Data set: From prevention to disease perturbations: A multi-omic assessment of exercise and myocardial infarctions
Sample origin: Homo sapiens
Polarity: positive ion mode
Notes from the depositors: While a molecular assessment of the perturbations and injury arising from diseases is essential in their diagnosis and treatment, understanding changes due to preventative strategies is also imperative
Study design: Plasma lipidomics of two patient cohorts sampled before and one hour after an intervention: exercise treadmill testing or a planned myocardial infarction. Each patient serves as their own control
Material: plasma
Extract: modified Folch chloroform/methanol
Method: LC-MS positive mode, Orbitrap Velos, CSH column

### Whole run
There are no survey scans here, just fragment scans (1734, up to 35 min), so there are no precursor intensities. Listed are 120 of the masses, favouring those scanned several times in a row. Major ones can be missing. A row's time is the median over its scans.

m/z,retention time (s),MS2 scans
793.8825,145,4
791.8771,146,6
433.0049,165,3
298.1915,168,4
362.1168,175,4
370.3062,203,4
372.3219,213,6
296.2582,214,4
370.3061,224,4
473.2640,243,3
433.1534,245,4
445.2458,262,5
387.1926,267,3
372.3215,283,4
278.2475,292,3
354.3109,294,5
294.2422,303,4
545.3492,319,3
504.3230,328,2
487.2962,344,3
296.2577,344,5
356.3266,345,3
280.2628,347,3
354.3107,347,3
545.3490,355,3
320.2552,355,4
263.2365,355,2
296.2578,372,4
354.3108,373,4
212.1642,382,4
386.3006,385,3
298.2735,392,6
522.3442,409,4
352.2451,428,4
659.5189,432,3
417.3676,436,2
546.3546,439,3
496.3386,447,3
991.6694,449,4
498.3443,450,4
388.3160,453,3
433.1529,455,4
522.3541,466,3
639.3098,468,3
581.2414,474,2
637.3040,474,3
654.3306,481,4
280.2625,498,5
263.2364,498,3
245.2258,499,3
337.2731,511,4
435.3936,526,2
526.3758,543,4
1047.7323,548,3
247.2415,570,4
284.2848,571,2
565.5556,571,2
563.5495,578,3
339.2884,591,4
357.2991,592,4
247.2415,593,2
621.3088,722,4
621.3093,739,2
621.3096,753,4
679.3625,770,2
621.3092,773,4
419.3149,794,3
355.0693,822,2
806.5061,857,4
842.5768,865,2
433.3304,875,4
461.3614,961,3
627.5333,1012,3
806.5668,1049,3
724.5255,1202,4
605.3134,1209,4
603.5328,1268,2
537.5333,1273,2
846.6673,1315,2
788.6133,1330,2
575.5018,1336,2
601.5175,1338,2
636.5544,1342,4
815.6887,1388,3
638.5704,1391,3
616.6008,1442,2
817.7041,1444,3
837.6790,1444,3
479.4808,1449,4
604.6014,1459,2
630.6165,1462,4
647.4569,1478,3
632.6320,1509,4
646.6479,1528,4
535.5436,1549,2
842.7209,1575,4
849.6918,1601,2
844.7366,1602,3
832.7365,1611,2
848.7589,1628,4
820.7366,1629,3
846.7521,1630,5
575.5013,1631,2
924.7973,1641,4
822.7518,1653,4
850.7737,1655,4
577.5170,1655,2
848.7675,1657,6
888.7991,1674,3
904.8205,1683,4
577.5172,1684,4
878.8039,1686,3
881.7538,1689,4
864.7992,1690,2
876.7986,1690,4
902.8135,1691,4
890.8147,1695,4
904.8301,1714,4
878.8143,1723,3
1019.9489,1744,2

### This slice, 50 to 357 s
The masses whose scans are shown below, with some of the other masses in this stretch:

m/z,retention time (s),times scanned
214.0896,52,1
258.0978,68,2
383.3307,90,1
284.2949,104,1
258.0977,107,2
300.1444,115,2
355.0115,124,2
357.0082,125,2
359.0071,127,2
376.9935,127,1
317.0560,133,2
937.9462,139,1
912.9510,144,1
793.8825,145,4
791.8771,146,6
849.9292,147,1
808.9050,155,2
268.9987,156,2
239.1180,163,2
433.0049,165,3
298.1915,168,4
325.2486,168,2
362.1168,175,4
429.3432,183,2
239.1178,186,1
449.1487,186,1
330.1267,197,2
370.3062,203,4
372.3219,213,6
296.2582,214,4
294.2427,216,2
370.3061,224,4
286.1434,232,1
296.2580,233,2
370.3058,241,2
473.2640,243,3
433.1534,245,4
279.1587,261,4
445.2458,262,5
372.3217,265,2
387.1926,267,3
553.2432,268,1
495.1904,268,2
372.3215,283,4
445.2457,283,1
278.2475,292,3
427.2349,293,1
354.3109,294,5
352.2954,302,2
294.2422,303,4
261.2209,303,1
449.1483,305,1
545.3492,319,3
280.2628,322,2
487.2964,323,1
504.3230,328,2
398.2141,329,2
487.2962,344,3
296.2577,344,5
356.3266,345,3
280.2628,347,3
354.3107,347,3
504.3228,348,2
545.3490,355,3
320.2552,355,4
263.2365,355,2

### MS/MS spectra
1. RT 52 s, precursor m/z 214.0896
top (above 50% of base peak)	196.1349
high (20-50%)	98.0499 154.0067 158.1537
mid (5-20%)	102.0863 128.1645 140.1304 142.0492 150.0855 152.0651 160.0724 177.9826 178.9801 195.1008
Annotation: No annotation.

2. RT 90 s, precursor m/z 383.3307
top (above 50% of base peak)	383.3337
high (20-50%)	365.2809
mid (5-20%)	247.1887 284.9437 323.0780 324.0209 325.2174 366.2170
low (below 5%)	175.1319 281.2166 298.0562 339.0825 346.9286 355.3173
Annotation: No confident match or formula.

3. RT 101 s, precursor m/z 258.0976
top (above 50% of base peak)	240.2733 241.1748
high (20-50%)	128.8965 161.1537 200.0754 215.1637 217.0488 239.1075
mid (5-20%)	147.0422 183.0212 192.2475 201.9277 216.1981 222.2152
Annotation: Unknown.

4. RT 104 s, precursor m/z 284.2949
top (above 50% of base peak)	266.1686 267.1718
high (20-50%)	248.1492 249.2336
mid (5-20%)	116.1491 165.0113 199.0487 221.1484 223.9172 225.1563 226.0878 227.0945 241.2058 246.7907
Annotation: Ion formula probably C18H38NO+. A better scan would help confirm this. Some main peaks are unassigned, so the spectrum may be mixed.

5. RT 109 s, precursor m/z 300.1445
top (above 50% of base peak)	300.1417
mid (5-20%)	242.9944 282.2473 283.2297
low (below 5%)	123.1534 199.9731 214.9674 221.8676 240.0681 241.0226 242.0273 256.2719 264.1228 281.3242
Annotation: Mass differences fit 2 H2O to 264.1228.

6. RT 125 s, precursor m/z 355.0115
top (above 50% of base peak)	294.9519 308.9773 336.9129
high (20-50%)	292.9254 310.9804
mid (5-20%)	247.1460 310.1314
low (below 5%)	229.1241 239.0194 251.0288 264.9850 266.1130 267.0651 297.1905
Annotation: Likely inorganic or metal-containing ion. Confidence 0.65.

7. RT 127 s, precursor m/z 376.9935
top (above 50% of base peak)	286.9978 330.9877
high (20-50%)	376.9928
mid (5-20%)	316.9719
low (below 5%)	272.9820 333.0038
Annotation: Tentative formulas, best first: C13H11Cl2N2O7+ 0.23. Mass differences fit CH2O2 to 330.9877.

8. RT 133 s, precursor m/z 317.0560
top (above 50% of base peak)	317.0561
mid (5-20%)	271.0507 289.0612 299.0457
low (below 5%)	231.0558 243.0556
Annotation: Tentative formulas, best first: C13H14N2NaO4S+ 0.28; C15H10FN2O5+ 0.17. Mass differences fit H2O to 299.0457, CO to 289.0612, CH2O2 to 271.0507.

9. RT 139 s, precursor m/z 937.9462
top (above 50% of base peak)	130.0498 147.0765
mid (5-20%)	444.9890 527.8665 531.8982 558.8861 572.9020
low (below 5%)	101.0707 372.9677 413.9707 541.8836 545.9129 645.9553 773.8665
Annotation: By mass alone: 147.0765 C5H11N2O3+, 130.0498 C5H8NO3+.

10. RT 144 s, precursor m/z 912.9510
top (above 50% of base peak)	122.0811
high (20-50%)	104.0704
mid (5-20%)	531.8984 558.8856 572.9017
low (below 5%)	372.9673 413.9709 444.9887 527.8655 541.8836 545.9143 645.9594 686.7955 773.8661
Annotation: By mass alone: 122.0811 C4H12NO3+, 104.0704 C4H10NO2+.

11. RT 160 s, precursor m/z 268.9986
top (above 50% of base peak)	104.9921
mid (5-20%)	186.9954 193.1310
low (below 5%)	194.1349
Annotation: Probably not a sample metabolite as such: salt cluster ion, C6H9O6Na4+. A better scan would help confirm this. Confidence 0.94.

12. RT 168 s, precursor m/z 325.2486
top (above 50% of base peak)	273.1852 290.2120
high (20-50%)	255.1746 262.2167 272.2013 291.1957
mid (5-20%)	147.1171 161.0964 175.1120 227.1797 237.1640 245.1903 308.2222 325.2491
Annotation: Ion formula probably C18H33N2O3+. The call may need more than this one scan. Confidence 0.60.
Fragment ions:
- 147.1171 C11H15+
- 161.0964 C11H13O+
- 175.1120 C12H15O+
- 227.1797 C17H23+
- 245.1903 C17H25O+
- 262.2167 C17H28NO+ (CH5NO2 lost)
- 272.2013 C18H26NO+ (2 H2O + NH3 lost)
- 290.2120 C18H28NO2+ (H2O + NH3 lost)
- 308.2222 C18H30NO3+ (NH3 lost)
- 325.2491 C18H33N2O3+ (precursor)

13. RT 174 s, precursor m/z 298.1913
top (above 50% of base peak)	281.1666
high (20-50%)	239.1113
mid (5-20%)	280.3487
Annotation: Ion formula C18H24N3O+; adduct and structure open. A better scan would help confirm this.

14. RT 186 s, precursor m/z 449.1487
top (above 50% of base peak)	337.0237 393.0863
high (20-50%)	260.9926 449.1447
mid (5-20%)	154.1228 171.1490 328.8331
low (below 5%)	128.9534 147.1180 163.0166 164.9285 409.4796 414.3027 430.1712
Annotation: Tentative formulas, best first: C20H25N4O6S+ 0.09. Mass differences fit C4H8 to 393.0863. By mass alone: 171.1490 C9H19N2O+, 154.1228 C9H16NO+.

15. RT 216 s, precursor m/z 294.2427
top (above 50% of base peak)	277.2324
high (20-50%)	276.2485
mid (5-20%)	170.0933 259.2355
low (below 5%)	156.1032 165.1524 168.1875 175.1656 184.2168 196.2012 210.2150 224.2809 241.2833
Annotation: Ion formula C18H32NO2+; adduct and structure open. A better scan would help confirm this. Some main peaks are unassigned, so the spectrum may be mixed.

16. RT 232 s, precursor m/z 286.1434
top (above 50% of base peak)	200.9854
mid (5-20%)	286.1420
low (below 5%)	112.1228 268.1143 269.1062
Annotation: Ion formula probably C17H20NO3+. Some main peaks are unassigned, so the spectrum may be mixed.

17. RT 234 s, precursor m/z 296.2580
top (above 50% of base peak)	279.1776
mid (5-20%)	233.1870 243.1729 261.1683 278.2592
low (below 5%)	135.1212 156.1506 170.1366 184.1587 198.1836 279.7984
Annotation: Ion formula C18H34NO2+; adduct and structure open. A better scan would help confirm this. Some main peaks are unassigned, so the spectrum may be mixed.

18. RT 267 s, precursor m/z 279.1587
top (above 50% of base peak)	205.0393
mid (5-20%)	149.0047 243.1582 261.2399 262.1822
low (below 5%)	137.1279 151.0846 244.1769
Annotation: Ion formula C16H23O4+; adduct and structure open. A better scan would help confirm this. Some main peaks are unassigned, so the spectrum may be mixed.

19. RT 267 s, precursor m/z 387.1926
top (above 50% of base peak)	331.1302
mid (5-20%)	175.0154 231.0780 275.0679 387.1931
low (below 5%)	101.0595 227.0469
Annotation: Tentative formulas, best first: C19H32O6P+ 0.38. Mass differences fit C4H8 to 331.1302.

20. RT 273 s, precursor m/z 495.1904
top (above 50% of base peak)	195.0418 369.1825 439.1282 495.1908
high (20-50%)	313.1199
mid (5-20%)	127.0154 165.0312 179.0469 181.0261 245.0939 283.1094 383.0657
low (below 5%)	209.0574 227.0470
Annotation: Tentative formulas, best first: C21H37O9P2+ 0.56. Top candidate: [M+H]+ of C21H36O9P2. Assuming C21H37O9P2+: fragments: 439.1282 C17H29O9P2+, 383.0657 C13H21O9P2+, 369.1825 C19H30O5P+, 313.1199 C15H22O5P+, 283.1094 C14H20O4P+, 245.0939 C11H18O4P+, 227.0470 C10H12O4P+, 209.0574 C7H14O5P+, 195.0418 C6H12O5P+, 181.0261 C5H10O5P+, 179.0469 C6H12O4P+, 165.0312 C5H10O4P+, 127.0154 C2H8O4P+. Mass differences fit C4H8 to 439.1282.

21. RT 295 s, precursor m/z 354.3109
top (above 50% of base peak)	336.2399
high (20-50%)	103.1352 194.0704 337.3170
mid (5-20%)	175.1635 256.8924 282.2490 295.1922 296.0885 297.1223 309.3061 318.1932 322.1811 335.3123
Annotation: Ion formula probably C20H40N3O2+. A better scan would help confirm this. Some main peaks are unassigned, so the spectrum may be mixed.

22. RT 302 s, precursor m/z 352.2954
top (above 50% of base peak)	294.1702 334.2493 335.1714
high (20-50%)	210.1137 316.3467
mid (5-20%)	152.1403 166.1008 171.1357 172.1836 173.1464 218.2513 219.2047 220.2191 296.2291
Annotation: Ion formula C20H38N3O2+; adduct and structure open. A better scan would help confirm this. Some main peaks are unassigned, so the spectrum may be mixed.

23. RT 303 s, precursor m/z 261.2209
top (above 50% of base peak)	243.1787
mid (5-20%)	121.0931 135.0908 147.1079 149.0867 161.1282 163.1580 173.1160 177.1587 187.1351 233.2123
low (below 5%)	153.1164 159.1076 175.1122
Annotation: Ion formula C18H29O+; adduct and structure open. A better scan would help confirm this. Some main peaks are unassigned, so the spectrum may be mixed.

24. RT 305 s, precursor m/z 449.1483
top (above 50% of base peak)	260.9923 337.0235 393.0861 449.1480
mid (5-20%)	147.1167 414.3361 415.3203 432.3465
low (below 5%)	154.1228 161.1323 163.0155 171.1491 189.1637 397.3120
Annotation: Tentative formulas, best first: C20H25N4O6S+ 0.28. Mass differences fit C4H8 to 393.0861. By mass alone: 147.1167 C11H15+.

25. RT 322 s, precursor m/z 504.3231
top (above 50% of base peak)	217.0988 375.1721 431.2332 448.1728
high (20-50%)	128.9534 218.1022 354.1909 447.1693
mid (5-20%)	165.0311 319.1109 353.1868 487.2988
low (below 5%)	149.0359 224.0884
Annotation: Ion formula probably C29H47NO4P+. Another ion of the same compound would help confirm this. Confidence 0.85.
Fragment ions:
- 149.0359 C5H10O3P+
- 165.0311 C5H10O4P+
- 217.0988 C10H18O3P+
- 353.1868 C19H30O4P+
- 375.1721 C21H28O4P+
- 431.2332 C25H36O4P+ (C4H11N lost)
- 487.2988 C29H44O4P+ (NH3 lost)

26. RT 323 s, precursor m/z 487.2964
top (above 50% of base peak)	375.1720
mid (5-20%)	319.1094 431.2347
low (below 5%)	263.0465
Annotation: Tentatively CC(C)(C)c1cc2c(c(C(C)(C)C)c1)OP(=O)(O)Oc1c(cc(C(C)(C)C)cc1C(C)(C)C)C2 (C29H43O4P, [M+H]+). Confidence 0.54.
Structure candidates for C29H43O4P [M+H]+, most likely first:
- CC(C)(C)c1cc2c(c(C(C)(C)C)c1)OP(=O)(O)Oc1c(cc(C(C)(C)C)cc1C(C)(C)C)C2: 0.54
- CC(C)(C)c1ccc2c(C(C)(C)C)c1Cc1c(C(C)(C)C)ccc(c1C(C)(C)C)OP(=O)(O)O2: 0.04
- COP1(=O)Oc2c(cc(C(C)(C)C)cc2C(C)(C)C)-c2cc(C(C)(C)C)cc(C(C)(C)C)c2O1: 0.04
- CC(C)(C)c1cc2c(c(C(C)(C)C)c1)Cc1c(cc(C(C)(C)C)cc1C(C)(C)C)OP(=O)(O)O2: 0.04
- none of these: 0.34
Fragment ions:
- 319.1094 C17H20O4P+
- 375.1720 C21H28O4P+
- 431.2347 C25H36O4P+ (C4H8 lost)

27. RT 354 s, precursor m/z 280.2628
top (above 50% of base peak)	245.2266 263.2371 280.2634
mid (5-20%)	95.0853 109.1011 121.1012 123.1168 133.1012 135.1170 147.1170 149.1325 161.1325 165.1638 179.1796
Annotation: Ion formula C18H34NO+; adduct and structure open. Confidence 1.00.
Fragment ions:
- 95.0853 C7H11+
- 109.1011 C8H13+
- 121.1012 C9H13+
- 123.1168 C9H15+
- 133.1012 C10H13+
- 135.1170 C10H15+
- 147.1170 C11H15+
- 149.1325 C11H17+
- 165.1638 C12H21+
- 179.1796 C13H23+
- 245.2266 C18H29+ (H2O + NH3 lost)
- 263.2371 C18H31O+ (NH3 lost)
- 280.2634 C18H34NO+ (precursor)

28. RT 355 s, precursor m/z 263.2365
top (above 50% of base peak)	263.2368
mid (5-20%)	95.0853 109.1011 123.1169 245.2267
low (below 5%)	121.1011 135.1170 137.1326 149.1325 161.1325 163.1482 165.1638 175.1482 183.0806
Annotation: Ion formula C18H31O+; adduct and structure open. Confidence 1.00.
Fragment ions:
- 95.0853 C7H11+
- 109.1011 C8H13+
- 121.1011 C9H13+
- 123.1169 C9H15+
- 135.1170 C10H15+
- 137.1326 C10H17+
- 149.1325 C11H17+
- 161.1325 C12H17+
- 163.1482 C12H19+
- 165.1638 C12H21+ (C6H10O lost)
- 175.1482 C13H19+ (C5H12O lost)
- 245.2267 C18H29+ (H2O lost)
- 263.2368 C18H31O+ (precursor)

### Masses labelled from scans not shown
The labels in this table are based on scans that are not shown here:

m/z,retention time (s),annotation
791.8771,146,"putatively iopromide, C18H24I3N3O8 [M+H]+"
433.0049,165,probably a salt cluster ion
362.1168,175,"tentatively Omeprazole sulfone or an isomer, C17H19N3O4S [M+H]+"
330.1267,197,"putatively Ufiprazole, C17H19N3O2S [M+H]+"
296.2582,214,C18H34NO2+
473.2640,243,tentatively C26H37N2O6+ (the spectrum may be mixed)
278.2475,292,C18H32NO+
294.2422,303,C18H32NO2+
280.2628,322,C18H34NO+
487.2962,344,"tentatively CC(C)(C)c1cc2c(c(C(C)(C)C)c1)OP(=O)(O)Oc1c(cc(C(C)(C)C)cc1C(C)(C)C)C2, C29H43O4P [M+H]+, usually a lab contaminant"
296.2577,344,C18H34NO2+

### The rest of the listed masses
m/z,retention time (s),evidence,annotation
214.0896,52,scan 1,unlabelled
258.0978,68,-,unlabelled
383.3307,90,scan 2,unlabelled
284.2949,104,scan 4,tentatively C18H38NO+ (the spectrum may be mixed)
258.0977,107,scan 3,unlabelled
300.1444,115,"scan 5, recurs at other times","unlabelled (perhaps background, or a peak's tail)"
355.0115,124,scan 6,probably an inorganic or metal-containing ion
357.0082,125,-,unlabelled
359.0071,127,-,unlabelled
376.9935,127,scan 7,unlabelled
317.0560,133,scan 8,unlabelled
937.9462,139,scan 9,unlabelled
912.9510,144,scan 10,unlabelled
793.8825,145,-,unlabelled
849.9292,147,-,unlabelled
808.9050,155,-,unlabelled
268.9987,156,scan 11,probably a salt cluster ion
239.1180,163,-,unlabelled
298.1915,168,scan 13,probably C18H24N3O+
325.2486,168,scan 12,tentatively C18H33N2O3+
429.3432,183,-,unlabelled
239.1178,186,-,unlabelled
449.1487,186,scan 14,unlabelled
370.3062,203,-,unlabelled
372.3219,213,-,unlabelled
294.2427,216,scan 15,probably C18H32NO2+ (the spectrum may be mixed)
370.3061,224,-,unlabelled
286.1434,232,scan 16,tentatively C17H20NO3+ (the spectrum may be mixed)
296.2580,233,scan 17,probably C18H34NO2+ (the spectrum may be mixed)
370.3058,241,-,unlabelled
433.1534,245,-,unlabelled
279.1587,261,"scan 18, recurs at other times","probably C16H23O4+ (the spectrum may be mixed) (perhaps background, or a peak's tail)"
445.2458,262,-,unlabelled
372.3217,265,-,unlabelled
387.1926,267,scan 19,unlabelled
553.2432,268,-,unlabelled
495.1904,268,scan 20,unlabelled
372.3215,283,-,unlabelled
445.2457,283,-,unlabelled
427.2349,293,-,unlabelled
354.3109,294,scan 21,tentatively C20H40N3O2+ (the spectrum may be mixed)
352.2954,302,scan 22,probably C20H38N3O2+ (the spectrum may be mixed)
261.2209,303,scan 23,probably C18H29O+ (the spectrum may be mixed)
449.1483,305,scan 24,unlabelled
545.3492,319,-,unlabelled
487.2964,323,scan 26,"tentatively CC(C)(C)c1cc2c(c(C(C)(C)C)c1)OP(=O)(O)Oc1c(cc(C(C)(C)C)cc1C(C)(C)C)C2, C29H43O4P [M+H]+, usually a lab contaminant"
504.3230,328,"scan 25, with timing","probably [M+NH4]+ of the molecule that gives 487.2964 (C29H43O4P), usually a lab contaminant"
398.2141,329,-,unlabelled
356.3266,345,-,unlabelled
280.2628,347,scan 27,C18H34NO+
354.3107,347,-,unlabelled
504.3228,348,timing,"probably [M+NH4]+ of the molecule that gives 487.2962 (C29H43O4P), usually a lab contaminant"
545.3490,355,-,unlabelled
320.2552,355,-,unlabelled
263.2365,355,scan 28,C18H31O+

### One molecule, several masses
- At 323 s, 2 masses probably come from one molecule, tentatively CC(C)(C)c1cc2c(c(C(C)(C)C)c1)OP(=O)(O)Oc1c(cc(C(C)(C)C)cc1C(C)(C)C)C2 (C29H43O4P), usually a lab contaminant: 487.2964 [M+H]+ and 504.3230 [M+NH4]+.
- At 344 s, 2 masses probably come from one molecule, tentatively CC(C)(C)c1cc2c(c(C(C)(C)C)c1)OP(=O)(O)Oc1c(cc(C(C)(C)C)cc1C(C)(C)C)C2 (C29H43O4P), usually a lab contaminant: 487.2962 [M+H]+ and 504.3228 [M+NH4]+.